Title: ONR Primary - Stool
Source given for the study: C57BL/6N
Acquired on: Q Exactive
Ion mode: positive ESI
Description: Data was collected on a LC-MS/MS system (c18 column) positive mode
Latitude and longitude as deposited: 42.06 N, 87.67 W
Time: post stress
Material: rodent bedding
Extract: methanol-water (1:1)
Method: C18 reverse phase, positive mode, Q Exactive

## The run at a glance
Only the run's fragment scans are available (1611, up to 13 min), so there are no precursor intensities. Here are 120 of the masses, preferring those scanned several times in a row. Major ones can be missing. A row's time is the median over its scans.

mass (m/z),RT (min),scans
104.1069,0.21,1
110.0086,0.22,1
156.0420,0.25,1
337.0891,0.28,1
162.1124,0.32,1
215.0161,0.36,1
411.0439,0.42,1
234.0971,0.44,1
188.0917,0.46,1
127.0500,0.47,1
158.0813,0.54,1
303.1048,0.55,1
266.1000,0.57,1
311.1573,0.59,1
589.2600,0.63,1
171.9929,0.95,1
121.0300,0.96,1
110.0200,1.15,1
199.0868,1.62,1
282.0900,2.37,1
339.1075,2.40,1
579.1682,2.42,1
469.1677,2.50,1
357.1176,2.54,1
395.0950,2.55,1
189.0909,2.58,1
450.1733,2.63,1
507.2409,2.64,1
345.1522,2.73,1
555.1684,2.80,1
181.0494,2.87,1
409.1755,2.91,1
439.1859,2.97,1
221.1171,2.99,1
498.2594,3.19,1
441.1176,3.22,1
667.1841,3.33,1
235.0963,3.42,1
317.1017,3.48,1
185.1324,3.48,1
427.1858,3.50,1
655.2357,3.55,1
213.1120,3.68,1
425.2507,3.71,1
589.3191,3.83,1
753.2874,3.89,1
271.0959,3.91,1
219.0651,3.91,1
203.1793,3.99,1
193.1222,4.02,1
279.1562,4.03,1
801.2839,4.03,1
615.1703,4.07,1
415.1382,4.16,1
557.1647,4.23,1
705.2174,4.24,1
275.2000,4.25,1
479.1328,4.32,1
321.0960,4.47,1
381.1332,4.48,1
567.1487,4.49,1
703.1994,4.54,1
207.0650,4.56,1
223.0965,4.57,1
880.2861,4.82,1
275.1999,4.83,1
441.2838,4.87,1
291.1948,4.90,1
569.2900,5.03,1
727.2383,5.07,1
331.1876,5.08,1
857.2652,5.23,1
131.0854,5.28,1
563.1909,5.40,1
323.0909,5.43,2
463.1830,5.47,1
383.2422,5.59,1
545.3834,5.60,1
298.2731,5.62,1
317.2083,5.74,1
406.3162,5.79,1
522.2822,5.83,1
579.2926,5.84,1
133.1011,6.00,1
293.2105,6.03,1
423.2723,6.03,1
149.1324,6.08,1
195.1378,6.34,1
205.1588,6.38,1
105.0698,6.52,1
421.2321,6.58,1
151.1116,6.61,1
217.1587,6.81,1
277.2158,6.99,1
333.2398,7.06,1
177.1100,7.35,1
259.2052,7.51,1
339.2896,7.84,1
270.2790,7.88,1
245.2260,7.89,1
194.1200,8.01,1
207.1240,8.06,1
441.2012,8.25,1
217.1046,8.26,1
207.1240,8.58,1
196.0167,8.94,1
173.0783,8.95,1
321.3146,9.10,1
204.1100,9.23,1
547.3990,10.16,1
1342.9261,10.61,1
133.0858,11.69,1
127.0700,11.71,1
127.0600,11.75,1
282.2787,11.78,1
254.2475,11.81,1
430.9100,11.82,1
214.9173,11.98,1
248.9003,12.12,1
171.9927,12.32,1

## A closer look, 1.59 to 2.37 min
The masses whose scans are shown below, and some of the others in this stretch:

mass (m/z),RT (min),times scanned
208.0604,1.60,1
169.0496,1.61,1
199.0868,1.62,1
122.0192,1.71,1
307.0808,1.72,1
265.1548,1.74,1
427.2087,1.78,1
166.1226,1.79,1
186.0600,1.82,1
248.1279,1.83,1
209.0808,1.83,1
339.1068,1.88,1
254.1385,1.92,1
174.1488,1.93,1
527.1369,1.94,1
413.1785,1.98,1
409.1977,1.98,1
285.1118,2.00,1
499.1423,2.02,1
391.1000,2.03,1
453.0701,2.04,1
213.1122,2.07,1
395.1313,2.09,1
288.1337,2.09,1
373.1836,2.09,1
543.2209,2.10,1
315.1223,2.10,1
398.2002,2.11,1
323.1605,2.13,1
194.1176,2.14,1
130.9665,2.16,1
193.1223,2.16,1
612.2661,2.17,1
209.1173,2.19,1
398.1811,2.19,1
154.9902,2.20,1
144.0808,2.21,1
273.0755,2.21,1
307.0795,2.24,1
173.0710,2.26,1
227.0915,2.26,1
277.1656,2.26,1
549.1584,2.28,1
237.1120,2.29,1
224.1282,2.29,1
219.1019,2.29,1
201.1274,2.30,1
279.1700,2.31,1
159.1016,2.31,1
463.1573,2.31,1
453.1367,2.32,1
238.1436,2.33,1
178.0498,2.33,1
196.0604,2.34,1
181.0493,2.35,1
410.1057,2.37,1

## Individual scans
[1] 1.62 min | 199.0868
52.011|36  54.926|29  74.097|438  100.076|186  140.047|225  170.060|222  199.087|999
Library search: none. No confident formula.

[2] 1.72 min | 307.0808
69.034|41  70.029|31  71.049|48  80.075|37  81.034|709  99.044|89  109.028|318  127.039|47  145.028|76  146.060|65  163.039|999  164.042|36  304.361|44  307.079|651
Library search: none. No confident formula. By mass alone: 109.028 C6H5O2+, 99.044 C5H7O2+, 81.034 C5H5O+.

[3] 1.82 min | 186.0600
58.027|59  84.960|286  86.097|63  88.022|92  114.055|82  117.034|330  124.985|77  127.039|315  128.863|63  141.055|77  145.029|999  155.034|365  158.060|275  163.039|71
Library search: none. No confident formula. By mass alone: 114.055 C5H8NO2+.

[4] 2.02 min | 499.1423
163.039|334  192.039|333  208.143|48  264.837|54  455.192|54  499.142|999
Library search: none. Formula candidates: C20H28NaO13+ 0.44.

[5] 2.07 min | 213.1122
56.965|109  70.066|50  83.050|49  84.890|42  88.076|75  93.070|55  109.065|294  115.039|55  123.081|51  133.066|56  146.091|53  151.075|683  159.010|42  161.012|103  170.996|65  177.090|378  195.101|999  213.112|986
The ion is C11H17O4+.
Annotated peaks:
  m/z 213.112 precursor
  m/z 195.101 C11H15O3+
  m/z 177.090 C11H13O2+
  m/z 151.075 C9H11O2+
  m/z 123.081 C8H11O+
  m/z 115.039 C5H7O3+
  m/z 109.065 C7H9O+
  m/z 93.070 C7H9+
  m/z 83.050 C5H7O+

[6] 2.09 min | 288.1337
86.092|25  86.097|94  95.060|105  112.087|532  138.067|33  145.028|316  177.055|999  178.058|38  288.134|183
The ion is C15H18N3O3+.
Annotated peaks:
  m/z 288.134 precursor
  m/z 177.055 C10H9O3+
  m/z 145.028 C9H5O2+
  m/z 112.087 C5H10N3+
  m/z 95.060 C5H7N2+
  m/z 86.097 C5H12N+

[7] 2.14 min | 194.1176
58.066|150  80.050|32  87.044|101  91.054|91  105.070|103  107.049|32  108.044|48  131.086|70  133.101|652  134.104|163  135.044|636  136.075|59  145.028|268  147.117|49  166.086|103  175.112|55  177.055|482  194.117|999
Likely formula C11H15NO2 ([M+H]+, ion C11H16NO2+).
Annotated peaks:
  m/z 194.117 precursor
  m/z 166.086 C9H12NO2+
  m/z 136.075 C8H10NO+
  m/z 135.044 C8H7O2+
  m/z 133.101 C10H13+
  m/z 131.086 C10H11+
  m/z 108.044 C6H6NO+
  m/z 107.049 C7H7O+
  m/z 105.070 C8H9+
  m/z 91.054 C7H7+
  m/z 87.044 C4H7O2+
  m/z 80.050 C5H6N+
  m/z 58.066 C3H8N+

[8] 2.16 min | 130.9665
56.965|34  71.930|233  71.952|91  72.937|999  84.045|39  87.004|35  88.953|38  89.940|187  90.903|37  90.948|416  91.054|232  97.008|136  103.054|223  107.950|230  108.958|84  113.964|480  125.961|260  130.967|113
Reads as inorganic or metal-containing ion.

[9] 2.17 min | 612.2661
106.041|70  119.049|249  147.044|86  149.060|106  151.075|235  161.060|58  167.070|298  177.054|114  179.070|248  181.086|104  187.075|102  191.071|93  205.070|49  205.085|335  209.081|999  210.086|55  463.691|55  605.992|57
Likely formula C29H38O13 ([M+NH4]+, ion C29H42NO13+).
Annotated peaks:
  m/z 209.081 C11H13O4+
  m/z 205.085 C12H13O3+
  m/z 205.070 C8H13O6+
  m/z 191.071 C11H11O3+
  m/z 187.075 C12H11O2+
  m/z 181.086 C10H13O3+
  m/z 179.070 C10H11O3+
  m/z 177.054 C10H9O3+
  m/z 167.070 C9H11O3+
  m/z 161.060 C10H9O2+
  m/z 151.075 C9H11O2+
  m/z 149.060 C9H9O2+
  m/z 147.044 C9H7O2+
  m/z 119.049 C8H7O+

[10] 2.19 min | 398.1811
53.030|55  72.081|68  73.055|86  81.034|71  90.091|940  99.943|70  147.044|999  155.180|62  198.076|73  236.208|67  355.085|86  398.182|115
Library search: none. Formula candidates: C19H28NO8+ 0.73. If C19H28NO8+: assigned ions: 198.076 C9H12NO4+, 155.180 C11H23+, 147.044 C9H7O2+, 81.034 C5H5O+.

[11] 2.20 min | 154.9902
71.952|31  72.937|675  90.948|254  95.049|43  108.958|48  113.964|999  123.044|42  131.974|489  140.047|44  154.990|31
Reads as inorganic or metal-containing ion.

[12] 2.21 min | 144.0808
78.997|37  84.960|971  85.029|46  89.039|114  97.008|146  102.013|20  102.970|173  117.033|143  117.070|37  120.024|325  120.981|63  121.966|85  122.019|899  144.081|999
Best ion formula, uncertain: C10H10N+. This spectrum alone may not be enough to confirm it. Much of the strong signal is not assigned to this ion.

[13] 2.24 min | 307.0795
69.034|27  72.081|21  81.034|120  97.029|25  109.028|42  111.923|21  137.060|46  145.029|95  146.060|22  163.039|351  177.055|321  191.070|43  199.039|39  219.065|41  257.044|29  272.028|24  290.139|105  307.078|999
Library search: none. No confident formula. By mass alone: 109.028 C6H5O2+, 97.029 C5H5O2+, 81.034 C5H5O+, 72.081 C4H10N+, 69.034 C4H5O+.

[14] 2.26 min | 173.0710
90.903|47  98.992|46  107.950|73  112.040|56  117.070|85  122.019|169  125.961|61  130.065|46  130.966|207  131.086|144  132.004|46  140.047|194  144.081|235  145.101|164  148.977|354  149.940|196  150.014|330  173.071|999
Best ion formula, uncertain: C10H9N2O+. This ion alone may not settle the call. Much of the strong signal is not assigned to this ion.

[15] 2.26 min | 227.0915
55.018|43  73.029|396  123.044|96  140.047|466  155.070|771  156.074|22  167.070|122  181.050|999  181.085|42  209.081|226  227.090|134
[M+H]+ of C11H14O5, probably COc1cc(C(=O)CCO)cc(OC)c1O. Class: Organooxygen compounds.
Annotated peaks:
  m/z 227.090 precursor
  m/z 209.081 C11H13O4+
  m/z 181.050 C9H9O4+
  m/z 167.070 C9H11O3+
  m/z 155.070 C8H11O3+ (*c1cc(OC)c(O)c(OC)c1)
  m/z 140.047 C7H8O3+•
  m/z 123.044 C7H7O2+
  m/z 73.029 C3H5O2+
  m/z 55.018 C3H3O+
Candidates for C11H14O5 [M+H]+, with the chance of each:
  COc1cc(C(=O)CCO)cc(OC)c1O, p=73%
  something else, p=27%

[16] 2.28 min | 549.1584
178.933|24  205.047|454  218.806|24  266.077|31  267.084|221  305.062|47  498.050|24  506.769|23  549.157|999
Likely formula C24H30O13 ([M+Na]+, ion C24H30NaO13+).
Annotated peaks:
  m/z 549.157 precursor
  m/z 305.062 C13H14NaO7+
  m/z 267.084 C11H16NaO6+
  m/z 205.047 C9H10NaO4+
Candidates for C24H30O13 [M+Na]+, with the chance of each:
  COc1cc(C(O)C(O)CO)cc(OC)c1OC1OC(COC(=O)c2ccc(O)cc2)C(O)C(O)C1O (in silico), p=18%
  something else, p=82%

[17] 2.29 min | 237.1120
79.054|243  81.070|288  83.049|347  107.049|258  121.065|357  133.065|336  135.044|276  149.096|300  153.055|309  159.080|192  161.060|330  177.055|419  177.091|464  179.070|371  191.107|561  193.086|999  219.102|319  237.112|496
The ion is C13H17O4+.
Annotated peaks:
  m/z 237.112 precursor
  m/z 219.102 C13H15O3+
  m/z 193.086 C11H13O3+
  m/z 191.107 C12H15O2+
  m/z 179.070 C10H11O3+
  m/z 177.091 C11H13O2+
  m/z 177.055 C10H9O3+
  m/z 161.060 C10H9O2+
  m/z 159.080 C11H11O+
  m/z 153.055 C8H9O3+
  m/z 149.096 C10H13O+
  m/z 135.044 C8H7O2+
  m/z 133.065 C9H9O+
  m/z 121.065 C8H9O+
  m/z 107.049 C7H7O+
  m/z 83.049 C5H7O+
  m/z 81.070 C6H9+
  m/z 79.054 C6H7+

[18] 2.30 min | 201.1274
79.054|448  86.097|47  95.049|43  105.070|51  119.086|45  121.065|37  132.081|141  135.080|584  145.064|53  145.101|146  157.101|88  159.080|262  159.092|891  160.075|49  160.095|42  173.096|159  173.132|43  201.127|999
The ion is C14H17O+.
Annotated peaks:
  m/z 201.127 precursor
  m/z 173.132 C13H17+
  m/z 173.096 C12H13O+
  m/z 159.080 C11H11O+
  m/z 157.101 C12H13+
  m/z 145.101 C11H13+
  m/z 145.064 C10H9O+
  m/z 135.080 C9H11O+
  m/z 121.065 C8H9O+
  m/z 119.086 C9H11+
  m/z 105.070 C8H9+
  m/z 95.049 C6H7O+
  m/z 79.054 C6H7+

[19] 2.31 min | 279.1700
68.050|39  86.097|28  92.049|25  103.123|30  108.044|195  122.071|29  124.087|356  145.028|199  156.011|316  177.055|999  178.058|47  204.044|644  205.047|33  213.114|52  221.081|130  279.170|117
The ion is C15H23N2O3+. A better scan would help confirm this.

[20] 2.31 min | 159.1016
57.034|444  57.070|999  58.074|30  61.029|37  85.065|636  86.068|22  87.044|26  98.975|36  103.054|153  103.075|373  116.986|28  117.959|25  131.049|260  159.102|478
The ion is C8H15O3+.
Annotated peaks:
  m/z 159.102 precursor
  m/z 103.075 C5H11O2+
  m/z 85.065 C5H9O+
  m/z 57.070 C4H9+
  m/z 57.034 C3H5O+
Candidates, with the chance of each:
  3-oxopropyl 3-methylbutanoate, CC(C)CC(=O)OCCC=O as [M+H]+, p=7%
  pentanoic acid 2,3-dihydroxy-propyl ester, CCCCC(=O)OCC(O)CO as [M+H-H2O]+, p=4%
  1,3-dihydroxypropan-2-yl 3-methylbutanoate, CC(C)CC(=O)OC(CO)CO as [M+H-H2O]+, p=3%
  something else, p=86%

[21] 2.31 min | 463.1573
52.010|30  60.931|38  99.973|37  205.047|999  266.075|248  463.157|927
Best ion formula, uncertain: C21H28NaO10+.
Annotated peaks:
  m/z 463.157 precursor
  m/z 205.047 C9H10NaO4+

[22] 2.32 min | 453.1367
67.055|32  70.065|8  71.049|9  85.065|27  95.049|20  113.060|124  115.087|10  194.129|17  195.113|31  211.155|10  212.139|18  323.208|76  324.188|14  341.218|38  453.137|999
Best ion formula, uncertain: C19H26NaO11+.
Annotated peaks:
  m/z 453.137 precursor
  m/z 194.129 C12H18O2+•
  m/z 113.060 C6H9O2+
  m/z 95.049 C6H7O+
  m/z 85.065 C5H9O+
  m/z 71.049 C4H7O+
  m/z 67.055 C5H7+

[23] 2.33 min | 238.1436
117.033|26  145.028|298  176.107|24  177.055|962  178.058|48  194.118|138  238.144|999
Best ion formula, uncertain: C13H20NO3+. A better scan would help confirm this. Much of the strong signal is not assigned to this ion.

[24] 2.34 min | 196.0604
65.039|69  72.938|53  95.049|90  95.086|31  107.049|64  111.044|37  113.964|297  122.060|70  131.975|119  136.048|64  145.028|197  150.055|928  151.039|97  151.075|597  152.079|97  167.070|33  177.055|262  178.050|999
Likely formula C9H9NO4 ([M+H]+, ion C9H10NO4+).
Annotated peaks:
  m/z 178.050 C9H8NO3+
  m/z 151.039 C8H7O3+
  m/z 150.055 C8H8NO2+
  m/z 122.060 C7H8NO+
  m/z 107.049 C7H7O+
  m/z 95.049 C6H7O+
  m/z 65.039 C5H5+
Candidates for C9H9NO4 [M+H]+, with the chance of each:
  2-Hydroxy-7-methoxy-2H-1,4-benzoxazin-3(4H)-one, COc1ccc2c(c1)OC(O)C(=O)N2, p=33%
  something else, p=67%

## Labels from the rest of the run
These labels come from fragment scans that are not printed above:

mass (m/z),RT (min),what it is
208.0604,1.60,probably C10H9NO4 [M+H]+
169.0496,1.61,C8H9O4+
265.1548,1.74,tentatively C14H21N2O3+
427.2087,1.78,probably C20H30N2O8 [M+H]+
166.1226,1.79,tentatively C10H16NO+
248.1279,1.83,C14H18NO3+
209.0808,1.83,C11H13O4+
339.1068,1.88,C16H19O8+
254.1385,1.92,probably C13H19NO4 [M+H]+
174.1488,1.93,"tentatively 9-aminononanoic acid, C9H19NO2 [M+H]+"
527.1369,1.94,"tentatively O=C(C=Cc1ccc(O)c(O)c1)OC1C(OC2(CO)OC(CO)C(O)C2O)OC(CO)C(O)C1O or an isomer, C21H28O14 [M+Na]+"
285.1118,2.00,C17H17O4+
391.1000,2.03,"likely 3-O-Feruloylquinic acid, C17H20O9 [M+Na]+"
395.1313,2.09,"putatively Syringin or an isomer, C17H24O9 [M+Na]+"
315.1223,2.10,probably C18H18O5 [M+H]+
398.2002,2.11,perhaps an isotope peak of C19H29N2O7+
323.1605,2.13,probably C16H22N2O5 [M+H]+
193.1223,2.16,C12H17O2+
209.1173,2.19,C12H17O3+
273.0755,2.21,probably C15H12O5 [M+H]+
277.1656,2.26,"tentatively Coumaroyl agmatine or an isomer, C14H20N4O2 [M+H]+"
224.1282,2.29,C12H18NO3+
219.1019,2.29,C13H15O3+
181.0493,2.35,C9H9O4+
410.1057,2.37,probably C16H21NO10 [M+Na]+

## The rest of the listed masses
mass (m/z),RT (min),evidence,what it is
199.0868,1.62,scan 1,unknown
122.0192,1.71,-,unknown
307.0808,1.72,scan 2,unknown
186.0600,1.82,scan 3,unknown
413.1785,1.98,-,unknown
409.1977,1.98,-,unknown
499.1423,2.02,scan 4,unknown
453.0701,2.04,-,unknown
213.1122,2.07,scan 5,C11H17O4+
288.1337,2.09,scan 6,C15H18N3O3+
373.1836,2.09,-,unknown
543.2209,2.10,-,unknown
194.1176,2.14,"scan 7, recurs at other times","probably C11H15NO2 [M+H]+ (perhaps background, or a peak's tail)"
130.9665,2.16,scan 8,probably an inorganic or metal-containing ion
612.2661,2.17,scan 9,probably C29H38O13 [M+NH4]+
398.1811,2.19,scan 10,unknown
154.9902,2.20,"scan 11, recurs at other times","probably an inorganic or metal-containing ion (perhaps background, or a peak's tail)"
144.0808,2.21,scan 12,tentatively C10H10N+ (the spectrum may be mixed)
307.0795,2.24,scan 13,unknown
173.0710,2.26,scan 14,tentatively C10H9N2O+ (the spectrum may be mixed)
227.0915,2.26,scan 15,"likely COc1cc(C(=O)CCO)cc(OC)c1O, C11H14O5 [M+H]+"
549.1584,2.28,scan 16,probably C24H30O13 [M+Na]+
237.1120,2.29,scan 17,C13H17O4+
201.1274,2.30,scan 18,C14H17O+
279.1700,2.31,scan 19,probably C15H23N2O3+
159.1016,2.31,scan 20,C8H15O3+
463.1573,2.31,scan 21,tentatively C21H28NaO10+
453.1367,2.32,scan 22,tentatively C19H26NaO11+
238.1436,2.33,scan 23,tentatively C13H20NO3+ (the spectrum may be mixed)
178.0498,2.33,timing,probably [M+H-H2O]+ of the molecule that gives 196.0604 (C9H9NO4)
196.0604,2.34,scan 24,probably C9H9NO4 [M+H]+

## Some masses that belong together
- At 2.34 min, 2 masses probably come from one molecule, C9H9NO4: 196.0604 [M+H]+ and 178.0498 [M+H-H2O]+.